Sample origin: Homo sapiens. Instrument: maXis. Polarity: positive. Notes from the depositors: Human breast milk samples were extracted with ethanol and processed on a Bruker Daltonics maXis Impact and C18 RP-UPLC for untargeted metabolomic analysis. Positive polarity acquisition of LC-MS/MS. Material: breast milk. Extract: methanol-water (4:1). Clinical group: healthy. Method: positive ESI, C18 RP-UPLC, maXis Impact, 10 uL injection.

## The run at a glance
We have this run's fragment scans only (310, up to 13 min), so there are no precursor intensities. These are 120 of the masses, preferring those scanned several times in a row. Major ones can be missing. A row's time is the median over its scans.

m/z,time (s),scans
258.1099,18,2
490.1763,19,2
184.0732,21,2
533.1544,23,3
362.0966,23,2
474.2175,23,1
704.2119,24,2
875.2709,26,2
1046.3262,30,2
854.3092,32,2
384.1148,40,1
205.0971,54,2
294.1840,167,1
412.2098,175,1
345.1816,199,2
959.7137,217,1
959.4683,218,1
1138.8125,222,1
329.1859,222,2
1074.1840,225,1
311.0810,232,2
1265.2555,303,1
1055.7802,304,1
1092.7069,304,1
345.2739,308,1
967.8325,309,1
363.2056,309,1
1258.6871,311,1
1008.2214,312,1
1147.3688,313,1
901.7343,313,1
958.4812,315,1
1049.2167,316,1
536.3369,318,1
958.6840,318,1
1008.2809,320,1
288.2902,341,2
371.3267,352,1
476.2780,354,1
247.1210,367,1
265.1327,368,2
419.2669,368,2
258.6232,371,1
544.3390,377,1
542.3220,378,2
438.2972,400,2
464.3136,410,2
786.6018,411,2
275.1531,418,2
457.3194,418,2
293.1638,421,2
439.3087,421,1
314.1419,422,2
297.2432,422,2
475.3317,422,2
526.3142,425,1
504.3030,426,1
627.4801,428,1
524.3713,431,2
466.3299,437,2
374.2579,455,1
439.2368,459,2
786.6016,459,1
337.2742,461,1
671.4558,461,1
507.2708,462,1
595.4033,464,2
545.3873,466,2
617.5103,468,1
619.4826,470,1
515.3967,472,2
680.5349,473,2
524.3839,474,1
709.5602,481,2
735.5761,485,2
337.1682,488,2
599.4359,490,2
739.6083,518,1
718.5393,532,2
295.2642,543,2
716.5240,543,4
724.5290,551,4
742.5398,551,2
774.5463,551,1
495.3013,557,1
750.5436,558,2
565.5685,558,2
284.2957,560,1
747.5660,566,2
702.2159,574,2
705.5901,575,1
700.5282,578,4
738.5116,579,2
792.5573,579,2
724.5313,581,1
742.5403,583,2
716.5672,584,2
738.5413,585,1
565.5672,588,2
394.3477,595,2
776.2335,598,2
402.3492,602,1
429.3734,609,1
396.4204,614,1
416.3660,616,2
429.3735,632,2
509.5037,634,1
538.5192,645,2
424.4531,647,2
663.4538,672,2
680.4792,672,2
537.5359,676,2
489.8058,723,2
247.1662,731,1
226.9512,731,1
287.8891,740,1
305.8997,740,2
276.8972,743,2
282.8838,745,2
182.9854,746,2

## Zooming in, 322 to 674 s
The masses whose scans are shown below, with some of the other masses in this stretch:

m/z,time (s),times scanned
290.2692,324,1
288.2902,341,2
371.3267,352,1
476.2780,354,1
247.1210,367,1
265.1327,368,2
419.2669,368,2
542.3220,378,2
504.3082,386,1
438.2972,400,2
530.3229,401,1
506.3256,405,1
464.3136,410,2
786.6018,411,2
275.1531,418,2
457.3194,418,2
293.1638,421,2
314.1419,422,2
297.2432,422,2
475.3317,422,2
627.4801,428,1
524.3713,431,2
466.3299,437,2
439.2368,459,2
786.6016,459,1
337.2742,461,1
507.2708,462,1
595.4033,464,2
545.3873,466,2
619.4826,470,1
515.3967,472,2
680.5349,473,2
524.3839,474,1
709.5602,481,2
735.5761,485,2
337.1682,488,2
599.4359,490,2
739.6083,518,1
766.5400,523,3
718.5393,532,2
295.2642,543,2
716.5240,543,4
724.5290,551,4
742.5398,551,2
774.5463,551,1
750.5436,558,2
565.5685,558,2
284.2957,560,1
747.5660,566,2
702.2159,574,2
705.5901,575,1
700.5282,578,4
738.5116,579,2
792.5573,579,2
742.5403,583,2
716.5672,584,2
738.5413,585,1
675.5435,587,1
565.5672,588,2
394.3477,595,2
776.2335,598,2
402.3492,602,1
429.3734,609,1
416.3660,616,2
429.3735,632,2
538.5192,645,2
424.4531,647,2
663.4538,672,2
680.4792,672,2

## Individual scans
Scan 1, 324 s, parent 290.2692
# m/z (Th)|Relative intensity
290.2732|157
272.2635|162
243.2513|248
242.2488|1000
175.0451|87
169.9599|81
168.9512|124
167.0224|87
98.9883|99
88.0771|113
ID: Ion formula probably C16H36NO3+.
Assigned peaks:
  242.2488 C15H32NO+ (CH4O2 lost)

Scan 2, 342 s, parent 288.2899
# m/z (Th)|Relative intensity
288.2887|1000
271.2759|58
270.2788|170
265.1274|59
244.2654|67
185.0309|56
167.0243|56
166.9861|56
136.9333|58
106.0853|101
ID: The ion is C17H38NO2+.

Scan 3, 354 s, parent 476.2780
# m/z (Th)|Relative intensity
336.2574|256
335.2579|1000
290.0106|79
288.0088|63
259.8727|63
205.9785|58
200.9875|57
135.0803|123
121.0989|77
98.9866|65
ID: Level 3: LPE 18:3 | C23H42NO7P | [M+H]+.
Assigned peaks:
  135.0803 C9H11O+
  335.2579 C21H35O3+

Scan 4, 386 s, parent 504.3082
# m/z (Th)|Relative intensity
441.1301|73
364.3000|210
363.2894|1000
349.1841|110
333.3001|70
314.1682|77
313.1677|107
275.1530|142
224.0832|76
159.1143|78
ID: Ion formula probably C25H47NO7P+. Likely class: Glycerophospholipids.
Assigned peaks:
  275.1530 C16H21NO3+•
  333.3001 C19H41O4+
  363.2894 C23H39O3+

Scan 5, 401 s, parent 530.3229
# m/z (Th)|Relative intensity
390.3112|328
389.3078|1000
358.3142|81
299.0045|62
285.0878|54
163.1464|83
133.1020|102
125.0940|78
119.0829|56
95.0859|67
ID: Lipid: LPE 22:4 (C27H48NO7P, [M+H]+). Double-bond position and branching are not determined.
Assigned peaks:
  95.0859 C7H11+
  133.1020 C10H13+
  285.0878 C13H18O5P+

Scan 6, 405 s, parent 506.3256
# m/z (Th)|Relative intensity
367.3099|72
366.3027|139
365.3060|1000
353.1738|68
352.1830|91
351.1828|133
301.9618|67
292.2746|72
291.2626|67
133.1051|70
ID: Fragments are those of a lysophosphatidylethanolamine. Mass fits LPE 20:2, C25H48NO7P, as [M+H]+. The chain is known only by its carbons and double bonds.
Assigned peaks:
  353.1738 C15H30O7P+
  365.3060 C23H41O3+

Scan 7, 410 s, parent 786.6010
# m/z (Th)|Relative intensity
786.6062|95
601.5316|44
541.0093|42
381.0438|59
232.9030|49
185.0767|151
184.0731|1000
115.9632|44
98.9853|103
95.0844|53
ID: [M+H]+ of PC 36:2, C44H84NO8P (rule-based lipid annotation).
Assigned peaks:
  184.0731 C5H15NO4P+
  786.6062 C44H85NO8P+ precursor

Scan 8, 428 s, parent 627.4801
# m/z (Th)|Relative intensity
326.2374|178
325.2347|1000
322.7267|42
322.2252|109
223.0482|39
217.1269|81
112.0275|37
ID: The ion is C34H68NaO8+. Likely class: Glycerolipids.
Assigned peaks:
  325.2347 C17H34NaO4+

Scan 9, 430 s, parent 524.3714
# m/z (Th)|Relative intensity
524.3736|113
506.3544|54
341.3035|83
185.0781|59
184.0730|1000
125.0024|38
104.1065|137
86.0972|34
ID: Lipid: LPC 18:0 (C26H54NO7P, [M+H]+). The spectrum gives chain length, not branching or attachment site.
Assigned peaks:
  104.1065 C5H14NO+
  184.0730 C5H15NO4P+
  341.3035 C21H41O3+
  524.3736 C26H55NO7P+ precursor

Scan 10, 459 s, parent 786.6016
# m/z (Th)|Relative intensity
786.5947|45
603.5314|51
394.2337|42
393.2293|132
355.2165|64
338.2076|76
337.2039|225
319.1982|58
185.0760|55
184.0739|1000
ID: Lipid: PC 36:2 (C44H84NO8P, [M+H]+).
Assigned peaks:
  184.0739 C5H15NO4P+
  337.2039 C22H27NO2+•
  786.5947 C44H85NO8P+ precursor

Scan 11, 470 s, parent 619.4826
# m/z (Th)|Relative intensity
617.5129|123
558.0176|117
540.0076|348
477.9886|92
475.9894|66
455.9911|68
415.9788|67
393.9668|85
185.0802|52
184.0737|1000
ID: sphingomyelin; SM 28:1;O2; C33H67N2O6P; [M+H]+.
Assigned peaks:
  184.0737 C5H15NO4P+

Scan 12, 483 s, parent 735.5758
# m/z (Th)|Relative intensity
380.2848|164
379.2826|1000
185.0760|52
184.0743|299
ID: The ion is C42H80NaO8+. Likely class: Glycerolipids.

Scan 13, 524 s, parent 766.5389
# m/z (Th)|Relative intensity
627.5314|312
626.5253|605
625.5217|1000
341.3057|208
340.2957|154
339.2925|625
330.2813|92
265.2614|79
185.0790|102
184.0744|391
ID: The ion is C43H77NO8P+. Likely class: Glycerophospholipids.
Assigned peaks:
  339.2925 C24H37N+•
  341.3057 C21H41O3+
  625.5217 C41H69O4+
  626.5253 C37H73NO4P+

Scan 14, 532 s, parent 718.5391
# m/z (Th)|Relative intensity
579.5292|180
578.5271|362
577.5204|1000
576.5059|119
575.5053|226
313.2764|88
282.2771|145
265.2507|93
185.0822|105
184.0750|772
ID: The ion is C39H77NO8P+. Likely class: Glycerophospholipids.
Assigned peaks:
  184.0750 C12H10NO+
  575.5053 C37H67O4+
  577.5204 C37H69O4+
  578.5271 C33H73NO4P+

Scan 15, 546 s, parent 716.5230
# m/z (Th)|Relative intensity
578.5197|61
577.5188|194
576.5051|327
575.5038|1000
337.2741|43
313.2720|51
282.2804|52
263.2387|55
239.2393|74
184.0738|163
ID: The ion is C39H75NO8P+. Likely class: Glycerophospholipids.
Assigned peaks:
  184.0738 C5H15NO4P+
  282.2804 C18H36NO+
  337.2741 C21H37O3+
  575.5038 C37H67O4+
  577.5188 C37H69O4+

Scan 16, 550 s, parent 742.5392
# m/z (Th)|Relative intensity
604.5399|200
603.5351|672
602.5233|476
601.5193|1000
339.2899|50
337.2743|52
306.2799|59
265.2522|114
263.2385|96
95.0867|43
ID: Level 3: PE 36:3 | C41H76NO8P | [M+H]+. Sum composition; the individual chains are not resolved.
Assigned peaks:
  265.2522 C18H33O+
  306.2799 C20H36NO+
  337.2743 C21H37O3+
  339.2899 C21H39O3+
  601.5193 C39H69O4+
  603.5351 C39H71O4+

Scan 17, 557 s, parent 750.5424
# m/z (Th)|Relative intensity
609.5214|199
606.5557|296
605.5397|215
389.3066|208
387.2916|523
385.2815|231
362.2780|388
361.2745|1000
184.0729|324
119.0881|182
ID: The ion is C43H77NO7P+. Likely class: Glycerophospholipids.
Assigned peaks:
  184.0729 C5H15NO4P+
  361.2745 C23H37O3+
  389.3066 C25H41O3+

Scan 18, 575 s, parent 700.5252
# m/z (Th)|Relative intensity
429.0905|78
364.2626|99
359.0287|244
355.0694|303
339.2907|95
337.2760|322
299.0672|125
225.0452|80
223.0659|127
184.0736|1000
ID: The ion is C39H75NO7P+. Likely class: Glycerophospholipids.
Assigned peaks:
  184.0736 C5H15NO4P+
  299.0672 C13H16O6P+
  339.2907 C21H39O3+

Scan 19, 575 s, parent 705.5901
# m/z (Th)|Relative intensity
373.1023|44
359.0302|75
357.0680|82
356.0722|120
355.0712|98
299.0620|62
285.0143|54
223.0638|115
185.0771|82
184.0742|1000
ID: Level 3: SM 34:0;O2 | C39H81N2O6P | [M+H]+. Only the total of carbons and double bonds is known.
Assigned peaks:
  184.0742 C5H15NO4P+

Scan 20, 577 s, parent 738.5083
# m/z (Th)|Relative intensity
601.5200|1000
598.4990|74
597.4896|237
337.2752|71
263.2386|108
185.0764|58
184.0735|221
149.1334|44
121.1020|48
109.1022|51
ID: The ion is C41H73NO8P+. Likely class: Glycerophospholipids.
Assigned peaks:
  109.1022 C8H13+
  121.1020 C9H13+
  149.1334 C11H17+
  184.0735 C5H15NO4P+
  337.2752 C21H37O3+
  597.4896 C39H65O4+
  598.4990 C35H69NO4P+
  601.5200 C39H69O4+

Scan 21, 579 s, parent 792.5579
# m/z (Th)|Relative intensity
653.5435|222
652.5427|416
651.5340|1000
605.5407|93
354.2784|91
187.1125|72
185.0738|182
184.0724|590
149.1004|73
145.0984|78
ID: The ion is C45H79NO8P+. Likely class: Glycerophospholipids.
Assigned peaks:
  187.1125 C13H15O+
  651.5340 C43H71O4+
  652.5427 C39H75NO4P+

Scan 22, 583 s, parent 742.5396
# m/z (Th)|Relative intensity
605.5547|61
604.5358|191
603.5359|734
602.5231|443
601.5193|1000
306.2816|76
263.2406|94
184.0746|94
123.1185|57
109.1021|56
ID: The ion is C41H77NO8P+. Likely class: Glycerophospholipids.
Assigned peaks:
  109.1021 C8H13+
  601.5193 C39H69O4+
  603.5359 C39H71O4+

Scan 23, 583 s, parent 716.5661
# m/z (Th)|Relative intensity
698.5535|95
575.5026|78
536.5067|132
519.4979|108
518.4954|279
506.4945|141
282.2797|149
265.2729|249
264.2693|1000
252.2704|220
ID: Likely formula C40H77NO9 ([M+H]+, ion C40H78NO9+). Likely class: Sphingolipids.
Assigned peaks:
  264.2693 C18H34N+
  282.2797 C18H36NO+
  506.4945 C33H64NO2+
  518.4954 C34H64NO2+
  536.5067 C34H66NO3+
  575.5026 C37H67O4+
  698.5535 C40H76NO8+ (H2O lost)

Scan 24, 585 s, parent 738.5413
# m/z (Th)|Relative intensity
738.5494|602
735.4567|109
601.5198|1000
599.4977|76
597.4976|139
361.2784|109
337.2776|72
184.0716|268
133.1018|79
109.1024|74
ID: Low-mass fragments fit 133.1018 C10H13+. Formula candidates: C44H72N3O6+, score 0.10. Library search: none.

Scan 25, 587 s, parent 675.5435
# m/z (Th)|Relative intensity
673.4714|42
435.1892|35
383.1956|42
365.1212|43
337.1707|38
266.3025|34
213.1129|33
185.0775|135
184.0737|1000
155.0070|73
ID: SM 32:1;O2, C37H75N2O6P, [M+H]+; sphingomyelin by its class-specific fragments. Only the total of carbons and double bonds is known.
Assigned peaks:
  184.0737 C5H15NO4P+

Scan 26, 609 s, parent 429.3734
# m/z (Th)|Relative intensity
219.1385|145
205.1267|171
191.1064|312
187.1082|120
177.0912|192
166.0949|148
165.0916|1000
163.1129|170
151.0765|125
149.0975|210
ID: The ion is C29H49O2+.
Assigned peaks:
  165.0916 C10H13O2+
  177.0912 C11H13O2+
  191.1064 C12H15O2+
  219.1385 C14H19O2+

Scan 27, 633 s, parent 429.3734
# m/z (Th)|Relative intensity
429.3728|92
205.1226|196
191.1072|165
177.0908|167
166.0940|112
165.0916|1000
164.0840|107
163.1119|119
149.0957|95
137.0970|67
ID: Likely formula C29H48O2 ([M+H]+, ion C29H49O2+). Likely class: Prenol lipids.
Assigned peaks:
  137.0970 C9H13O+
  149.0957 C10H13O+
  163.1119 C11H15O+
  164.0840 C10H12O2+•
  165.0916 C10H13O2+
  177.0908 C11H13O2+
  191.1072 C12H15O2+
  205.1226 C13H17O2+
  429.3728 C29H49O2+ precursor

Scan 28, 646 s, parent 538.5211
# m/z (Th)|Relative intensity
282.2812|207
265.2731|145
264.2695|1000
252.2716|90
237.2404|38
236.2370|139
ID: Lipid: Cer 18:1;O2/16:0 (C34H67NO3, [M+H]+). Double-bond positions are not determined.
Assigned peaks:
  236.2370 C16H30N+
  264.2695 C18H34N+

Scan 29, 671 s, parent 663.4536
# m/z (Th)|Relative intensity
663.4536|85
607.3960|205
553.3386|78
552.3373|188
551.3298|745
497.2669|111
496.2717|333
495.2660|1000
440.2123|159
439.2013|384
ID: [M+H]+ of C42H63O4P. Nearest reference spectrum Tris(2,4-di-tert-butylphenyl)phosphate, C(C)(C)(C)c1ccc(OP(=O)(Oc2ccc(C(C)(C)C)cc2C(C)(C)C)Oc2ccc(C(C)(C)C)cc2C(C)(C)C)c(C(C)(C)C)c1; the fit is partial, so an isomer is as likely. (Organic phosphoric acids and derivatives).
Assigned peaks:
  439.2013 C26H32O4P+
  440.2123 C26H33O4P+•
  495.2660 C30H40O4P+
  551.3298 C34H48O4P+
  552.3373 C34H49O4P+•
  663.4536 C42H64O4P+ precursor

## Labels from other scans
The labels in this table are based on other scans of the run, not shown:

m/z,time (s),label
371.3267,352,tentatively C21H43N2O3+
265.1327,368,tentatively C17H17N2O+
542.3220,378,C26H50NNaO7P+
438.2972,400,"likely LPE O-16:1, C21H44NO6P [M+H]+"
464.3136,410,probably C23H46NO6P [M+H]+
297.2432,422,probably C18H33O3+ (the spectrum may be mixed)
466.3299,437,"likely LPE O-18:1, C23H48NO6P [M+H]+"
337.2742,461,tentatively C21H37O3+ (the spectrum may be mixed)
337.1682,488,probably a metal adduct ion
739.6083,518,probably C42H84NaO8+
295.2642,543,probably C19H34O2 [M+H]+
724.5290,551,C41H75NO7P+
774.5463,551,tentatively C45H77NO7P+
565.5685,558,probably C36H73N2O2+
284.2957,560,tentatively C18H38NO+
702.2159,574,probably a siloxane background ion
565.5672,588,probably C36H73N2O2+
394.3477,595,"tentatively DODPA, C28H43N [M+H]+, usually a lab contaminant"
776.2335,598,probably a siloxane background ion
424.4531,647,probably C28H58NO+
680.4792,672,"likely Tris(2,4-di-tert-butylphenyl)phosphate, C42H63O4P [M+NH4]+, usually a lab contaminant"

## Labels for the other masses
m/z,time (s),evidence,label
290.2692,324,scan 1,tentatively C16H36NO3+
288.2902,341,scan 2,probably C17H38NO2+
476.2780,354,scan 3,"LPE 18:3, C23H42NO7P [M+H]+"
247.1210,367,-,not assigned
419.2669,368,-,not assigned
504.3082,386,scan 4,tentatively C25H47NO7P+
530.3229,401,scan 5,"LPE 22:4, C27H48NO7P [M+H]+"
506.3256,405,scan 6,"LPE 20:2, C25H48NO7P [M+H]+"
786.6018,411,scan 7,"PC 36:2, C44H84NO8P [M+H]+"
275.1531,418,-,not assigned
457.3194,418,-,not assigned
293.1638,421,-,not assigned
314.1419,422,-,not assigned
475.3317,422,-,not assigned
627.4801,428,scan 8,C34H68NaO8+
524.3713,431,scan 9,"LPC 18:0, C26H54NO7P [M+H]+"
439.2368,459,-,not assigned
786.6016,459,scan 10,"PC 36:2, C44H84NO8P [M+H]+"
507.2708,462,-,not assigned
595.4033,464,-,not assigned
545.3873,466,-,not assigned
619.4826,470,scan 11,"SM 28:1;O2, C33H67N2O6P [M+H]+"
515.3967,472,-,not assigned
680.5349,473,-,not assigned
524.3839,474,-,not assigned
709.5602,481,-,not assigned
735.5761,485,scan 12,C42H80NaO8+
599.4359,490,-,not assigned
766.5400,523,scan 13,C43H77NO8P+
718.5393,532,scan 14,C39H77NO8P+
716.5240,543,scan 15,C39H75NO8P+
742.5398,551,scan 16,"PE 36:3, C41H76NO8P [M+H]+"
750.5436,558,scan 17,C43H77NO7P+
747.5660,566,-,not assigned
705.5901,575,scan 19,"SM 34:0;O2, C39H81N2O6P [M+H]+"
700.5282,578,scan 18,C39H75NO7P+
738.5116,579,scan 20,C41H73NO8P+
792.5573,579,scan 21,C45H79NO8P+
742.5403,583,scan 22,C41H77NO8P+
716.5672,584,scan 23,probably C40H77NO9 [M+H]+
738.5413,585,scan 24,not assigned
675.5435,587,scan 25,"SM 32:1;O2, C37H75N2O6P [M+H]+"
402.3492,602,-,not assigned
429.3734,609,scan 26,C29H49O2+
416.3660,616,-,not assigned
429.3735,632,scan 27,probably C29H48O2 [M+H]+
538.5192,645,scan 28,"Cer 18:1;O2/16:0, C34H67NO3 [M+H]+"
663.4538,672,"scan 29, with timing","probably [M+H]+ of the molecule that gives 680.4792 (likely Tris(2,4-di-tert-butylphenyl)phosphate), usually a lab contaminant"

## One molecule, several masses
- At 672 s, 2 masses probably come from one molecule, likely Tris(2,4-di-tert-butylphenyl)phosphate (C42H63O4P), usually a lab contaminant: 680.4792 [M+NH4]+ and 663.4538 [M+H]+.